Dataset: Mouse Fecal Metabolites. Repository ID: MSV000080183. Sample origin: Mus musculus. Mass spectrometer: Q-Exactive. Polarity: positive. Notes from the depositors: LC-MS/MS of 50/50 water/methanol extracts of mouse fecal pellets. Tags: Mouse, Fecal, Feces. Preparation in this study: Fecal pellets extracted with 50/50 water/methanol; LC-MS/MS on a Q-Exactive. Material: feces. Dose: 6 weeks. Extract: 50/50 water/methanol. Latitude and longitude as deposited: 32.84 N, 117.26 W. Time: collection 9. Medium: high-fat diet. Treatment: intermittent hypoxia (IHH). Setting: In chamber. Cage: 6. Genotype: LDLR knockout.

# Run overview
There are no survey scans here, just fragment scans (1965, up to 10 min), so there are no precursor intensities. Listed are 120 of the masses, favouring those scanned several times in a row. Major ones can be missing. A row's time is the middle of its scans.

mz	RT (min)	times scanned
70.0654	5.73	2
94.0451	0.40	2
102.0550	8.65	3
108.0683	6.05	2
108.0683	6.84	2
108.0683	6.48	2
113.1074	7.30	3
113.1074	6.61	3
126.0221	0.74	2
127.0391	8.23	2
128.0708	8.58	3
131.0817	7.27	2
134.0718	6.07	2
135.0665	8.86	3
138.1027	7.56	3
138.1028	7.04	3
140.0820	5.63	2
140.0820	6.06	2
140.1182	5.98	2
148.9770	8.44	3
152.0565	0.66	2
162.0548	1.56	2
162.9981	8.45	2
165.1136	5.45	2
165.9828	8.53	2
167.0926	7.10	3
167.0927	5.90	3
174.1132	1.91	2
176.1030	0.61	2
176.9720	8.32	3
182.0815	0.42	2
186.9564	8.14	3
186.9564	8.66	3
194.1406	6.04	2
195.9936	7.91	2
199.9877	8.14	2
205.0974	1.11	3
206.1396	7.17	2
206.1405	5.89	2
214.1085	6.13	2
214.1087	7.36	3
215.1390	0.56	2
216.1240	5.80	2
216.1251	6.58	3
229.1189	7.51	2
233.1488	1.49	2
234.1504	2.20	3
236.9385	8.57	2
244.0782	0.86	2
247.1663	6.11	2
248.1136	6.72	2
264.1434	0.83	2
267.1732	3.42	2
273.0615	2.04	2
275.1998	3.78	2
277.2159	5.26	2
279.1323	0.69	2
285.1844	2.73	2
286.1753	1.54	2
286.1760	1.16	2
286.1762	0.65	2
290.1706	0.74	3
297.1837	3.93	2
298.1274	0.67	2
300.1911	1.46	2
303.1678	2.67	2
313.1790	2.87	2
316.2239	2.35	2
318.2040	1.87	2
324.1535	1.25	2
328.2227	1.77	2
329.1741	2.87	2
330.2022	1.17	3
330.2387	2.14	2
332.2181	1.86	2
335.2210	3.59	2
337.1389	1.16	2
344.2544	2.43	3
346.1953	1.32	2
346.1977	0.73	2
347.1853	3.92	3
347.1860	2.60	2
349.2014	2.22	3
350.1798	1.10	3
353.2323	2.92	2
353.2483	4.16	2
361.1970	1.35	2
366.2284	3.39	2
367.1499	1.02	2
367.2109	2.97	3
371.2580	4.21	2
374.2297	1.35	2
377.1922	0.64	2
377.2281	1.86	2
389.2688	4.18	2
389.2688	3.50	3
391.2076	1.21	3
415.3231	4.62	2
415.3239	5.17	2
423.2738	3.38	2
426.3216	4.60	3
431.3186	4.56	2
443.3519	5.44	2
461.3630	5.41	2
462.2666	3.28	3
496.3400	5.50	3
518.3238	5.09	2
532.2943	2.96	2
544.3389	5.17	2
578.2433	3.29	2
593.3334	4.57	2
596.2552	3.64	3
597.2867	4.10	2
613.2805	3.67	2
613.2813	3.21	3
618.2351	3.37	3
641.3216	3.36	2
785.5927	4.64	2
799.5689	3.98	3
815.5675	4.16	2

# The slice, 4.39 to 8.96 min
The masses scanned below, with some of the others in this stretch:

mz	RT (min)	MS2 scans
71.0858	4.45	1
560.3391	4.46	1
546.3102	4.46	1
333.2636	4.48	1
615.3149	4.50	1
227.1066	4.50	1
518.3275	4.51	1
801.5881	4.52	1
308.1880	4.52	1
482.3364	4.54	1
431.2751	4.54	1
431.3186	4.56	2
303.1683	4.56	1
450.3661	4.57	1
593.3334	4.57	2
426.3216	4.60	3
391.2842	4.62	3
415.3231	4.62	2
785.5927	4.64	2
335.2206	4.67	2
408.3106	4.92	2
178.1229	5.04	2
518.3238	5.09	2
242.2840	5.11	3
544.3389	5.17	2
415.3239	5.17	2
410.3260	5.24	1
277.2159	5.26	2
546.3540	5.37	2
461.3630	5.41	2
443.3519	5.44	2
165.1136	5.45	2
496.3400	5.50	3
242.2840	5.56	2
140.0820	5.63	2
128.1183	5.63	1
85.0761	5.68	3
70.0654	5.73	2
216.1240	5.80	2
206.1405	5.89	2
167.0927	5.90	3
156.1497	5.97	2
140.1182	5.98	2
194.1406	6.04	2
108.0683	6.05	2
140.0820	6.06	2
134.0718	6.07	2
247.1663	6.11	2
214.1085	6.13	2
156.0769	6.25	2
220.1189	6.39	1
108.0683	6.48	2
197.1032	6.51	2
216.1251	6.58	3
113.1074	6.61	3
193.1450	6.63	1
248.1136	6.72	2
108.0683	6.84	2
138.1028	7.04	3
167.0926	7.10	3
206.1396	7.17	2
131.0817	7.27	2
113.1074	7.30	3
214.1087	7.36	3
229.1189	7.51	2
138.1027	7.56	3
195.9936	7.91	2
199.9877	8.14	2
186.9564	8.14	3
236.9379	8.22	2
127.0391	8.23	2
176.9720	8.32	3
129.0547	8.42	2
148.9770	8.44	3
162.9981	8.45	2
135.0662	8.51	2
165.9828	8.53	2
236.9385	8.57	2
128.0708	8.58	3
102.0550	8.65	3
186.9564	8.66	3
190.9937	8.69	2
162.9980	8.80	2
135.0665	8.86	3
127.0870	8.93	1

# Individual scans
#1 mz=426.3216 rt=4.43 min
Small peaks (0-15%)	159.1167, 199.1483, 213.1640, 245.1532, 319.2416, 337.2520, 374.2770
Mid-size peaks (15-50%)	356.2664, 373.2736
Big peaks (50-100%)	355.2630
Neutral formula C24H40O5 ([M+NH4]+); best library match cholic acid, SMILES CC(CCC(=O)O)C1CCC2C3C(O)CC4CC(O)CCC4(C)C3CC(O)C12C.
Assigned peaks:
  159.1167: C12H15+
  199.1483: C15H19+
  213.1640: C16H21+
  337.2520: C24H33O+
  355.2630: C24H35O2+
  373.2736: C24H37O3+

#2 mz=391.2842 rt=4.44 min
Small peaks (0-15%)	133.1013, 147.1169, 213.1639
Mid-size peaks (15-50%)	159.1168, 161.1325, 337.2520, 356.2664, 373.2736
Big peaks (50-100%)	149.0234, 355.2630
Likely formula C24H40O5 ([M+H-H2O]+, ion C24H39O4+). Confidence 0.81.
Structure candidates, most likely first:
  3alpha,12beta-Dihydroxy-5beta-chol-9(11)-en-24-oic Acid, CC(CCC(=O)O)C1CCC2C3CCC4CC(O)CCC4(C)C3=CC(O)C12C as [M+H]+ 0.14
  3beta-Hydroxy-11-oxo-5beta-cholan-24-oic Acid, CC(CCC(=O)O)C1CCC2C3CCC4CC(O)CCC4(C)C3C(=O)CC12C as [M+H]+ 0.04
  CC(CCC(=O)O)C1CCC2C3C(O)CC4CC(O)CCC4(C)C3C(O)CC12C as [M+H-H2O]+ 0.04
  cholic acid, CC(CCC(=O)O)C1CCC2C3C(O)CC4CC(O)CCC4(C)C3CC(O)C12C as [M+H-H2O]+ 0.03
  not listed 0.75
Assigned peaks:
  133.1013: C10H13+
  147.1169: C11H15+
  149.0234: C8H5O3+
  159.1168: C12H15+
  161.1325: C12H17+
  213.1639: C16H21+
  337.2520: C24H33O+
  355.2630: C24H35O2+
  373.2736: C24H37O3+

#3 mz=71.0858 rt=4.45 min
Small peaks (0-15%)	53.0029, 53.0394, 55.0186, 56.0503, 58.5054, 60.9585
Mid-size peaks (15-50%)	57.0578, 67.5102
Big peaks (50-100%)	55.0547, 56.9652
Composition C5H11+; not identified further. Possibly formed in the source. Much of the strong signal is not assigned to this ion.

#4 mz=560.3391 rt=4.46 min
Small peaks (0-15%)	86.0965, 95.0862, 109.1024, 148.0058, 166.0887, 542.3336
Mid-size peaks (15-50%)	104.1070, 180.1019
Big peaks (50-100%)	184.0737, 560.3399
Fragments with one fitting formula: 104.1070 C5H14NO+, 95.0862 C7H11+, 86.0965 C5H12N+. Commonly read as 104.1070 (choline), though other structures fit. Formula: undetermined. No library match.

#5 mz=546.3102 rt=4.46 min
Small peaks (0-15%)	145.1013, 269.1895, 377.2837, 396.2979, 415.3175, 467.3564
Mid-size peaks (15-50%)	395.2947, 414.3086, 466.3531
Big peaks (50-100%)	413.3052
Tentative composition C27H48NO8S+. A better scan would help confirm this.

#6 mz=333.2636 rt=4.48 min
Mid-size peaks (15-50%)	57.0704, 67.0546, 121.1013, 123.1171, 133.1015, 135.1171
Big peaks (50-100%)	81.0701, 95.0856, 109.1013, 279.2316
Likely formula C18H36O5 ([M+H]+, ion C18H37O5+). Confidence 0.95. Class: Fatty Acyls.
Structure candidates for C18H36O5 [M+H]+, most likely first:
  9,11,12-trihydroxyoctadecanoic acid, CCCCCCC(O)C(O)CC(O)CCCCCCCC(=O)O 0.09
  10,11,12-trihydroxyoctadecanoic acid, CCCCCCC(O)C(O)C(O)CCCCCCCCC(=O)O 0.06
  9,10,12-trihydroxyoctadecanoic acid, CCCCCCC(O)CC(O)C(O)CCCCCCCC(=O)O 0.05
  not listed 0.80
Assigned peaks:
  57.0704: C4H9+
  67.0546: C5H7+
  81.0701: C6H9+
  95.0856: C7H11+
  109.1013: C8H13+
  121.1013: C9H13+
  123.1171: C9H15+
  133.1015: C10H13+
  135.1171: C10H15+
  279.2316: C18H31O2+

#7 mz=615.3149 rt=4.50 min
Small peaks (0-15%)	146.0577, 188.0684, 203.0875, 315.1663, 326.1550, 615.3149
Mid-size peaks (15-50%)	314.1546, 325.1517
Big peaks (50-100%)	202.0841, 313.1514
Likely Urobilinogen, CCC1=C(C)C(Cc2[nH]c(Cc3[nH]c(CC4NC(=O)C(C)=C4CC)c(C)c3CCC(=O)O)c(CCC(=O)O)c2C)NC1=O (C33H44N4O6, [M+Na]+). Confidence 0.73. Class: Tetrapyrroles and derivatives.
Structure candidates for C33H44N4O6 [M+Na]+, most likely first:
  Urobilinogen, CCC1=C(C)C(Cc2[nH]c(Cc3[nH]c(CC4NC(=O)C(C)=C4CC)c(C)c3CCC(=O)O)c(CCC(=O)O)c2C)NC1=O 0.73
  CCC1=C(C)C(Cc2[nH]c(Cc3[nH]c(CC4NC(=O)C(CC)=C4C)c(C)c3CCC(=O)O)c(CCC(=O)O)c2C)NC1=O 0.08
  not listed 0.19
Assigned peaks:
  146.0577: C7H9NNaO+
  188.0684: C9H11NNaO2+
  202.0841: C10H13NNaO2+
  615.3149: precursor

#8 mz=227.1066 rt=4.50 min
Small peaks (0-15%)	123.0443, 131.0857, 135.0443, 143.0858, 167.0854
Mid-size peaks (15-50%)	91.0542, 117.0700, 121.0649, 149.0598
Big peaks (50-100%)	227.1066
Tentatively Pinosylvin methyl ether, COc1cc(O)cc(C=Cc2ccccc2)c1 (C15H14O2, [M+H]+). Confidence 0.65.
Structure candidates for C15H14O2 [M+H]+, most likely first:
  Pinosylvin methyl ether, COc1cc(O)cc(C=Cc2ccccc2)c1 0.65
  C=C1C(OC)=CC(=O)C1C=Cc1ccccc1 0.04
  5-methoxy-2-[(E)-2-phenylethenyl]phenol, COc1ccc(C=Cc2ccccc2)c(O)c1 0.03
  not listed 0.28
Assigned peaks:
  91.0542: C7H7+
  117.0700: C9H9+
  121.0649: C8H9O+
  123.0443: C7H7O2+
  131.0857: C10H11+
  135.0443: C8H7O2+
  143.0858: C11H11+
  149.0598: C9H9O2+
  167.0854: C13H11+
  227.1066: precursor

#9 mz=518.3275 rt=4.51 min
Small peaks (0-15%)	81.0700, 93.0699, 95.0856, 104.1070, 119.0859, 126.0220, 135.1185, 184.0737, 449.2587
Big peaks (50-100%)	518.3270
Fragments with one fitting formula: 119.0859 C9H11+, 104.1070 C5H14NO+, 95.0856 C7H11+, 93.0699 C7H9+, 81.0700 C6H9+. Commonly read as 104.1070 (choline), though other structures fit. Formula: undetermined. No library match.

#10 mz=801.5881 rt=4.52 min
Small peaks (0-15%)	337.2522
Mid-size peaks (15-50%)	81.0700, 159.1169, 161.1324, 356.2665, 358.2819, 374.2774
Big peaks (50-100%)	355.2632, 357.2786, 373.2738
Fragments with one fitting formula: 161.1324 C12H17+, 159.1169 C12H15+, 81.0700 C6H9+. Formula: undetermined. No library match.

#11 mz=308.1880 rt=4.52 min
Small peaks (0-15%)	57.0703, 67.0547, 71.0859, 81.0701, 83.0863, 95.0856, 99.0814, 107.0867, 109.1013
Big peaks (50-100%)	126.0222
Likely formula C14H29NO4S ([M+H]+, ion C14H30NO4S+). Confidence 0.98. Class: Fatty Acyls.
Structure candidates for C14H29NO4S [M+H]+, most likely first:
  Tau-C12:0, CCCCCCCCCCCC(=O)NCCS(=O)(=O)O 0.20
  not listed 0.80
Assigned peaks:
  57.0703: C4H9+
  67.0547: C5H7+
  71.0859: C5H11+
  81.0701: C6H9+
  83.0863: C6H11+
  95.0856: C7H11+
  99.0814: C6H11O+
  109.1013: C8H13+
  126.0222: C2H8NO3S+

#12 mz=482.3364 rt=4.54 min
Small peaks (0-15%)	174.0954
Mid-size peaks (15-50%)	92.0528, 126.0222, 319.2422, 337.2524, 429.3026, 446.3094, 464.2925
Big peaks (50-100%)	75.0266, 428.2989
Formula: undetermined. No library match.

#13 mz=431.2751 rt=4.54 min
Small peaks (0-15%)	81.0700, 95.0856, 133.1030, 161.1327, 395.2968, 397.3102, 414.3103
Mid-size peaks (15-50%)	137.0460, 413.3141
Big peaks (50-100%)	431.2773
Appears at about the same time as scan 1, and the two masses fit one molecule, C24H40O5, as [M+NH4]+ there and [M+Na]+ here. So this ion is probably C24H40NaO5+.

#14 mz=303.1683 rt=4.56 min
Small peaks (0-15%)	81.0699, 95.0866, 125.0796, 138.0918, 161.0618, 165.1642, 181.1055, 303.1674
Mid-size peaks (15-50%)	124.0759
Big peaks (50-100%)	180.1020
Tentative composition C17H23N2O3+. Confidence 0.53.
Assigned peaks:
  124.0759: C7H10NO+
  180.1020: C10H14NO2+
  303.1674: precursor

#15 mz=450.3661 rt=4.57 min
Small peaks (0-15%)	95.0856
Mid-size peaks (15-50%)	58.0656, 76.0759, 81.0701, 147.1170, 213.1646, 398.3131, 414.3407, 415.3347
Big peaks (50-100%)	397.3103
Fragments with one fitting formula: 147.1170 C11H15+, 95.0856 C7H11+, 81.0701 C6H9+, 76.0759 C3H10NO+, 58.0656 C3H8N+. Formula: undetermined. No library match.

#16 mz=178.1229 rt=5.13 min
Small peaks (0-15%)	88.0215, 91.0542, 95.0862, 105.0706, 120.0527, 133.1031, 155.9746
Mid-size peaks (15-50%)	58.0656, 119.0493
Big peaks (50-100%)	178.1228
Composition C11H16NO+; not identified further. Confidence 1.00.
Structure candidates for C11H16NO [M]+, most likely first:
  (3-formylphenyl)methyl-trimethylazanium, C[N+](C)(C)Cc1cccc(C=O)c1 0.28
  (2-formylphenyl)methyl-trimethylazanium, C[N+](C)(C)Cc1ccccc1C=O 0.27
  trimethyl(phenacyl)azanium, C[N+](C)(C)CC(=O)c1ccccc1 0.16
  (4-formylphenyl)methyl-trimethylazanium, C[N+](C)(C)Cc1ccc(C=O)cc1 0.04
  not listed 0.25
Assigned peaks:
  58.0656: C3H8N+
  91.0542: C7H7+
  95.0862: C7H11+
  119.0493: C8H7O+
  178.1228: precursor

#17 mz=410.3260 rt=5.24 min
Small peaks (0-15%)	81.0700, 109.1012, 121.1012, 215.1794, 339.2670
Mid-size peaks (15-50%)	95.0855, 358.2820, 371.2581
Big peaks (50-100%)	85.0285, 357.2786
Likely formula C24H40O4 ([M+NH4]+, ion C24H44NO4+). Confidence 0.94. Class: Steroids and steroid derivatives.
Assigned peaks:
  81.0700: C6H9+
  85.0285: C4H5O2+
  95.0855: C7H11+
  109.1012: C8H13+
  121.1012: C9H13+
  215.1794: C16H23+
  339.2670: C24H35O+
  357.2786: C24H37O2+

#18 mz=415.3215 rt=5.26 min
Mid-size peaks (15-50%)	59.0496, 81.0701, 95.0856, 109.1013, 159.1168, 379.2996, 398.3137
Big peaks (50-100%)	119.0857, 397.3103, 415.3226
Tentative composition C27H43O3+. Confidence 0.89.
Structure candidates for C27H42O3 [M+H]+, most likely first:
  CC(C=CCC(C)(C)O)C1CCC2C3=CC=C4CC(O)CC(O)C4(C)C3CCC21C 0.07
  CC(C=CCC(C)(C)O)C1CCC2C3C(=O)C=C4CC(O)CCC4(C)C3CCC12C 0.04
  CC1=C(C=CC2=CCCC3(C)C2CCC3C(C)CCCC(C)(C)O)CC(O)CC1=O 0.04
  not listed 0.85
Assigned peaks:
  59.0496: C3H7O+
  81.0701: C6H9+
  95.0856: C7H11+
  109.1013: C8H13+
  119.0857: C9H11+
  159.1168: C12H15+
  379.2996: C27H39O+
  397.3103: C27H41O2+
  415.3226: precursor

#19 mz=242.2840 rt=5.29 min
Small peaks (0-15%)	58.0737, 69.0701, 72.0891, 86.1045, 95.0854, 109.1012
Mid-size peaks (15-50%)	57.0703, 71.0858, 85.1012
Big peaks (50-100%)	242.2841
Composition C16H36N+; not identified further. Confidence 1.00. Class: Organonitrogen compounds.
Assigned peaks:
  57.0703: C4H9+
  71.0858: C5H11+
  85.1012: C6H13+
  242.2841: precursor

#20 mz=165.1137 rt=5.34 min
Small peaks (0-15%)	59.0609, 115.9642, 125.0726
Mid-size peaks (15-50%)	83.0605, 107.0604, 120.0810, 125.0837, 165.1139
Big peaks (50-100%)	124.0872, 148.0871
Composition C8H13N4+; not identified further. Confidence 1.00.
Assigned peaks:
  59.0609: C2H7N2+
  83.0605: C4H7N2+
  107.0604: C6H7N2+
  124.0872: C6H10N3+
  148.0871: C8H10N3+
  165.1139: precursor

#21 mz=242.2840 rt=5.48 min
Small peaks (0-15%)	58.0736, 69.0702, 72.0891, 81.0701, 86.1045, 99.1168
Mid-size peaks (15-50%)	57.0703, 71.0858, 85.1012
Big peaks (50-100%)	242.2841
Composition C16H36N+; not identified further. Confidence 1.00. Class: Organonitrogen compounds.
Assigned peaks:
  57.0703: C4H9+
  71.0858: C5H11+
  85.1012: C6H13+
  242.2841: precursor

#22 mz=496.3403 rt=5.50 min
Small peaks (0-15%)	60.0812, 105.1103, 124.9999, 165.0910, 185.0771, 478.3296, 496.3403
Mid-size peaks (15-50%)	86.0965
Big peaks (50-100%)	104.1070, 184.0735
Lipid: LPC 16:0 (C24H50NO7P, [M+H]+).
Assigned peaks:
  60.0812: C3H10N+
  86.0965: C5H12N+
  104.1070: C5H14NO+
  124.9999: C2H6O4P+
  165.0910: C10H13O2+
  184.0735: C5H15NO4P+
  478.3296: C24H49NO6P+
  496.3403: precursor

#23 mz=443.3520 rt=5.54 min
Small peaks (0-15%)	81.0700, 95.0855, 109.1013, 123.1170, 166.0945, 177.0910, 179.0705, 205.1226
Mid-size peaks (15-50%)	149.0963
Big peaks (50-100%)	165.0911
Composition C29H47O3+; not identified further. Confidence 1.00. Class: Prenol lipids.
Assigned peaks:
  81.0700: C6H9+
  95.0855: C7H11+
  109.1013: C8H13+
  123.1170: C9H15+
  149.0963: C10H13O+
  165.0911: C10H13O2+
  177.0910: C11H13O2+
  179.0705: C10H11O3+
  205.1226: C13H17O2+

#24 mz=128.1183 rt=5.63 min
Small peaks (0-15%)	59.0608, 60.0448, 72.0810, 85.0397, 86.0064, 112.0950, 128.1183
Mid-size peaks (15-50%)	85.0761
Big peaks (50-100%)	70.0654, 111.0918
Composition C6H14N3+; not identified further. Confidence 1.00.
Structure candidates for C6H13N3 [M+H]+, most likely first:
  2-(2-methyl-4,5-dihydroimidazol-1-yl)ethanamine, CC1=NCCN1CCN 0.10
  not listed 0.90
Assigned peaks:
  59.0608: C2H7N2+
  70.0654: C4H8N+
  72.0810: C4H10N+
  85.0761: C4H9N2+
  111.0918: C6H11N2+
  128.1183: precursor

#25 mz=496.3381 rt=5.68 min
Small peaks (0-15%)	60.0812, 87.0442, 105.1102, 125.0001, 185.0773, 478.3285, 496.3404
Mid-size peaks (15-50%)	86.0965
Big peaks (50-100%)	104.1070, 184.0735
Fragments are those of a lysophosphatidylcholine. Mass fits LPC 16:0, C24H50NO7P, as [M+H]+.
Assigned peaks:
  60.0812: C3H10N+
  86.0965: C5H12N+
  87.0442: C4H7O2+
  104.1070: C5H14NO+
  125.0001: C2H6O4P+
  184.0735: C5H15NO4P+
  478.3285: C24H49NO6P+
  496.3404: precursor

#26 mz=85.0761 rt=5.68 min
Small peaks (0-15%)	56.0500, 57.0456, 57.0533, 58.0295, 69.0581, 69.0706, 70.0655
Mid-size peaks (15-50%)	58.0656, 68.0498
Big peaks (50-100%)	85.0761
Composition C4H9N2+; not identified further. Confidence 0.92.
Assigned peaks:
  56.0500: C3H6N+
  57.0456: C2H5N2+
  58.0656: C3H8N+
  68.0498: C4H6N+
  85.0761: precursor

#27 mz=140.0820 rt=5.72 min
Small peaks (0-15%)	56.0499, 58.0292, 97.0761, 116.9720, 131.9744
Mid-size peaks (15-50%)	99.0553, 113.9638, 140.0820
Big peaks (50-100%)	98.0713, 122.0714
Likely formula C6H9N3O ([M+H]+, ion C6H10N3O+). Confidence 0.84.
Assigned peaks:
  56.0499: C3H6N+
  58.0292: C2H4NO+
  97.0761: C5H9N2+
  98.0713: C4H8N3+
  99.0553: C4H7N2O+
  122.0714: C6H8N3+
  140.0820: precursor

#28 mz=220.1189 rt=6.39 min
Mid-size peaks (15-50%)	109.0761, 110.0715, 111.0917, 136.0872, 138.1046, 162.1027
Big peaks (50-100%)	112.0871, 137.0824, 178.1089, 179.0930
Tentative composition C10H14N5O+. Confidence 0.69.
Assigned peaks:
  109.0761: C6H9N2+
  110.0715: C5H8N3+
  111.0917: C6H11N2+
  112.0871: C5H10N3+
  136.0872: C7H10N3+
  137.0824: C6H9N4+
  162.1027: C9H12N3+
  178.1089: C8H12N5+
  179.0930: C8H11N4O+

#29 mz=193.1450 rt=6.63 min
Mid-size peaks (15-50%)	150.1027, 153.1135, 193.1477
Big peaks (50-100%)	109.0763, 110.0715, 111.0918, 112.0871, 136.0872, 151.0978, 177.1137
Tentative composition C10H17N4+. Confidence 0.81.
Assigned peaks:
  109.0763: C6H9N2+
  110.0715: C5H8N3+
  111.0918: C6H11N2+
  112.0871: C5H10N3+
  136.0872: C7H10N3+
  150.1027: C8H12N3+
  151.0978: C7H11N4+
  153.1135: C7H13N4+

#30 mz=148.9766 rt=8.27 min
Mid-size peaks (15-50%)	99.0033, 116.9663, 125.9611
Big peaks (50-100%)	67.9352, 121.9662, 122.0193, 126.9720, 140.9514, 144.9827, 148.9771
Likely inorganic or metal-containing ion. Confidence 0.80.

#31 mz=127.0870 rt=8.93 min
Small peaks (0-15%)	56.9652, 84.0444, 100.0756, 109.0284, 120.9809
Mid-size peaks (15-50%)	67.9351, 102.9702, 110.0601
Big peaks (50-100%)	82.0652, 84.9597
Likely formula C6H10N2O ([M+H]+, ion C6H11N2O+).

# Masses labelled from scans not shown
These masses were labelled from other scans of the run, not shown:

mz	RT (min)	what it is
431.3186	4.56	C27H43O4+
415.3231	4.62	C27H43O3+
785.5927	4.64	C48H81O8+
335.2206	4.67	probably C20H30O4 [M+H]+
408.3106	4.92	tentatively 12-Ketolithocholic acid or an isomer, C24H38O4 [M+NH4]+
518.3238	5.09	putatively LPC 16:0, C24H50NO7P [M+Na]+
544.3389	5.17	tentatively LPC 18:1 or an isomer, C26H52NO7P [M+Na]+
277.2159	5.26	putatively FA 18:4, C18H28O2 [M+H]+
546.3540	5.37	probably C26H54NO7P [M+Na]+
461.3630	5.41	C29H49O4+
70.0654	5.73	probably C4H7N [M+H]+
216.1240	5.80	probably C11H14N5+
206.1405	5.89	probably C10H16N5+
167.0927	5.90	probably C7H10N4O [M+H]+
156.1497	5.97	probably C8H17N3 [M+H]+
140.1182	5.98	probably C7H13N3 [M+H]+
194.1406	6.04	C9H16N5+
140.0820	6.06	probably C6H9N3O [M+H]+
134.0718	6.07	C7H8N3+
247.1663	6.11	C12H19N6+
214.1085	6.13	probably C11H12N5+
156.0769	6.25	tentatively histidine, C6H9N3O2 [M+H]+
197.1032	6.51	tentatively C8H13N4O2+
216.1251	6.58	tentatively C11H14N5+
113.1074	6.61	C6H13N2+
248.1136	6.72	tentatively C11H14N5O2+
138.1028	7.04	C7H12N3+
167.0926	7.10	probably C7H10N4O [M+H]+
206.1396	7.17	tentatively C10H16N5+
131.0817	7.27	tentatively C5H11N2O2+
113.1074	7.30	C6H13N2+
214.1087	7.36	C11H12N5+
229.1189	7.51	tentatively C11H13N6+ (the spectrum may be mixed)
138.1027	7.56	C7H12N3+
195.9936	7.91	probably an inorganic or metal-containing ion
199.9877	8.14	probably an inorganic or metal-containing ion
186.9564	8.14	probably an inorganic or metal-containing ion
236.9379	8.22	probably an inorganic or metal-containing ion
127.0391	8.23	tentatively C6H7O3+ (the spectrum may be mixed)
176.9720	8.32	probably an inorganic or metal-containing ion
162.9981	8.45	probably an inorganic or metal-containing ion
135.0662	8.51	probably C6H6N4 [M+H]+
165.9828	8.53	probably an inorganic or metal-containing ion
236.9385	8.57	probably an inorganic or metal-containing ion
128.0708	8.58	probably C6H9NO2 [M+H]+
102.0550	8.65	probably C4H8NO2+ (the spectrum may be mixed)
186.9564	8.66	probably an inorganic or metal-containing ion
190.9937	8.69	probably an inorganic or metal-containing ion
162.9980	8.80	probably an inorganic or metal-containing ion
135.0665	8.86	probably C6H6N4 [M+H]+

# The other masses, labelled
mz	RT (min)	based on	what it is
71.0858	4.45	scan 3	probably C5H11+ (the spectrum may be mixed)
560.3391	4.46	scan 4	no label
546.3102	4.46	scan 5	tentatively C27H48NO8S+
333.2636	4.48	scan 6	probably C18H36O5 [M+H]+
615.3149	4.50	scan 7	likely Urobilinogen, C33H44N4O6 [M+Na]+
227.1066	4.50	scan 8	tentatively Pinosylvin methyl ether, C15H14O2 [M+H]+
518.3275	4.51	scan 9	no label
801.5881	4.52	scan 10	no label
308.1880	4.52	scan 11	probably C14H29NO4S [M+H]+
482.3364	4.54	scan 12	no label
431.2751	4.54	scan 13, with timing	probably [M+Na]+ of the molecule that gives 426.3216 (putatively cholic acid)
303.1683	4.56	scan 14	tentatively C17H23N2O3+
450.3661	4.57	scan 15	no label
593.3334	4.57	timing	probably [M+H]+ of the molecule that gives 615.3149 (likely Urobilinogen)
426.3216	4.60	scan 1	putatively cholic acid, C24H40O5 [M+NH4]+
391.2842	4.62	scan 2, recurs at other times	probably C24H40O5 [M+H-H2O]+ (perhaps background, or a peak's tail)
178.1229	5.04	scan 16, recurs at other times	C11H16NO+ (perhaps background, or a peak's tail)
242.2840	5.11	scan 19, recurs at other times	C16H36N+ (perhaps background, or a peak's tail)
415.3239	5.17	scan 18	tentatively C27H43O3+
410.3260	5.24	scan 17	probably C24H40O4 [M+NH4]+
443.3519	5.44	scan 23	C29H47O3+
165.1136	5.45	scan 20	C8H13N4+
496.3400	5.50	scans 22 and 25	LPC 16:0, C24H50NO7P [M+H]+
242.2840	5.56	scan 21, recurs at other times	C16H36N+ (perhaps background, or a peak's tail)
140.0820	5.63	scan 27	probably C6H9N3O [M+H]+
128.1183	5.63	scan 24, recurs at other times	C6H14N3+ (perhaps background, or a peak's tail)
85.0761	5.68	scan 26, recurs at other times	C4H9N2+ (perhaps background, or a peak's tail)
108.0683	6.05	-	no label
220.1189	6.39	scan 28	tentatively C10H14N5O+
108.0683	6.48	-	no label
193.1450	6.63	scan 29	tentatively C10H17N4+
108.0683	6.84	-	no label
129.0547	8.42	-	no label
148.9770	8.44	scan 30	probably an inorganic or metal-containing ion
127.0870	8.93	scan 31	probably C6H10N2O [M+H]+

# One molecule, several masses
- At 4.50 min, 2 masses probably come from one molecule, likely Urobilinogen (C33H44N4O6): 615.3149 [M+Na]+ and 593.3334 [M+H]+.
- At 4.60 min, 2 masses probably come from one molecule, putatively cholic acid (C24H40O5): 426.3216 [M+NH4]+ and 431.2751 [M+Na]+.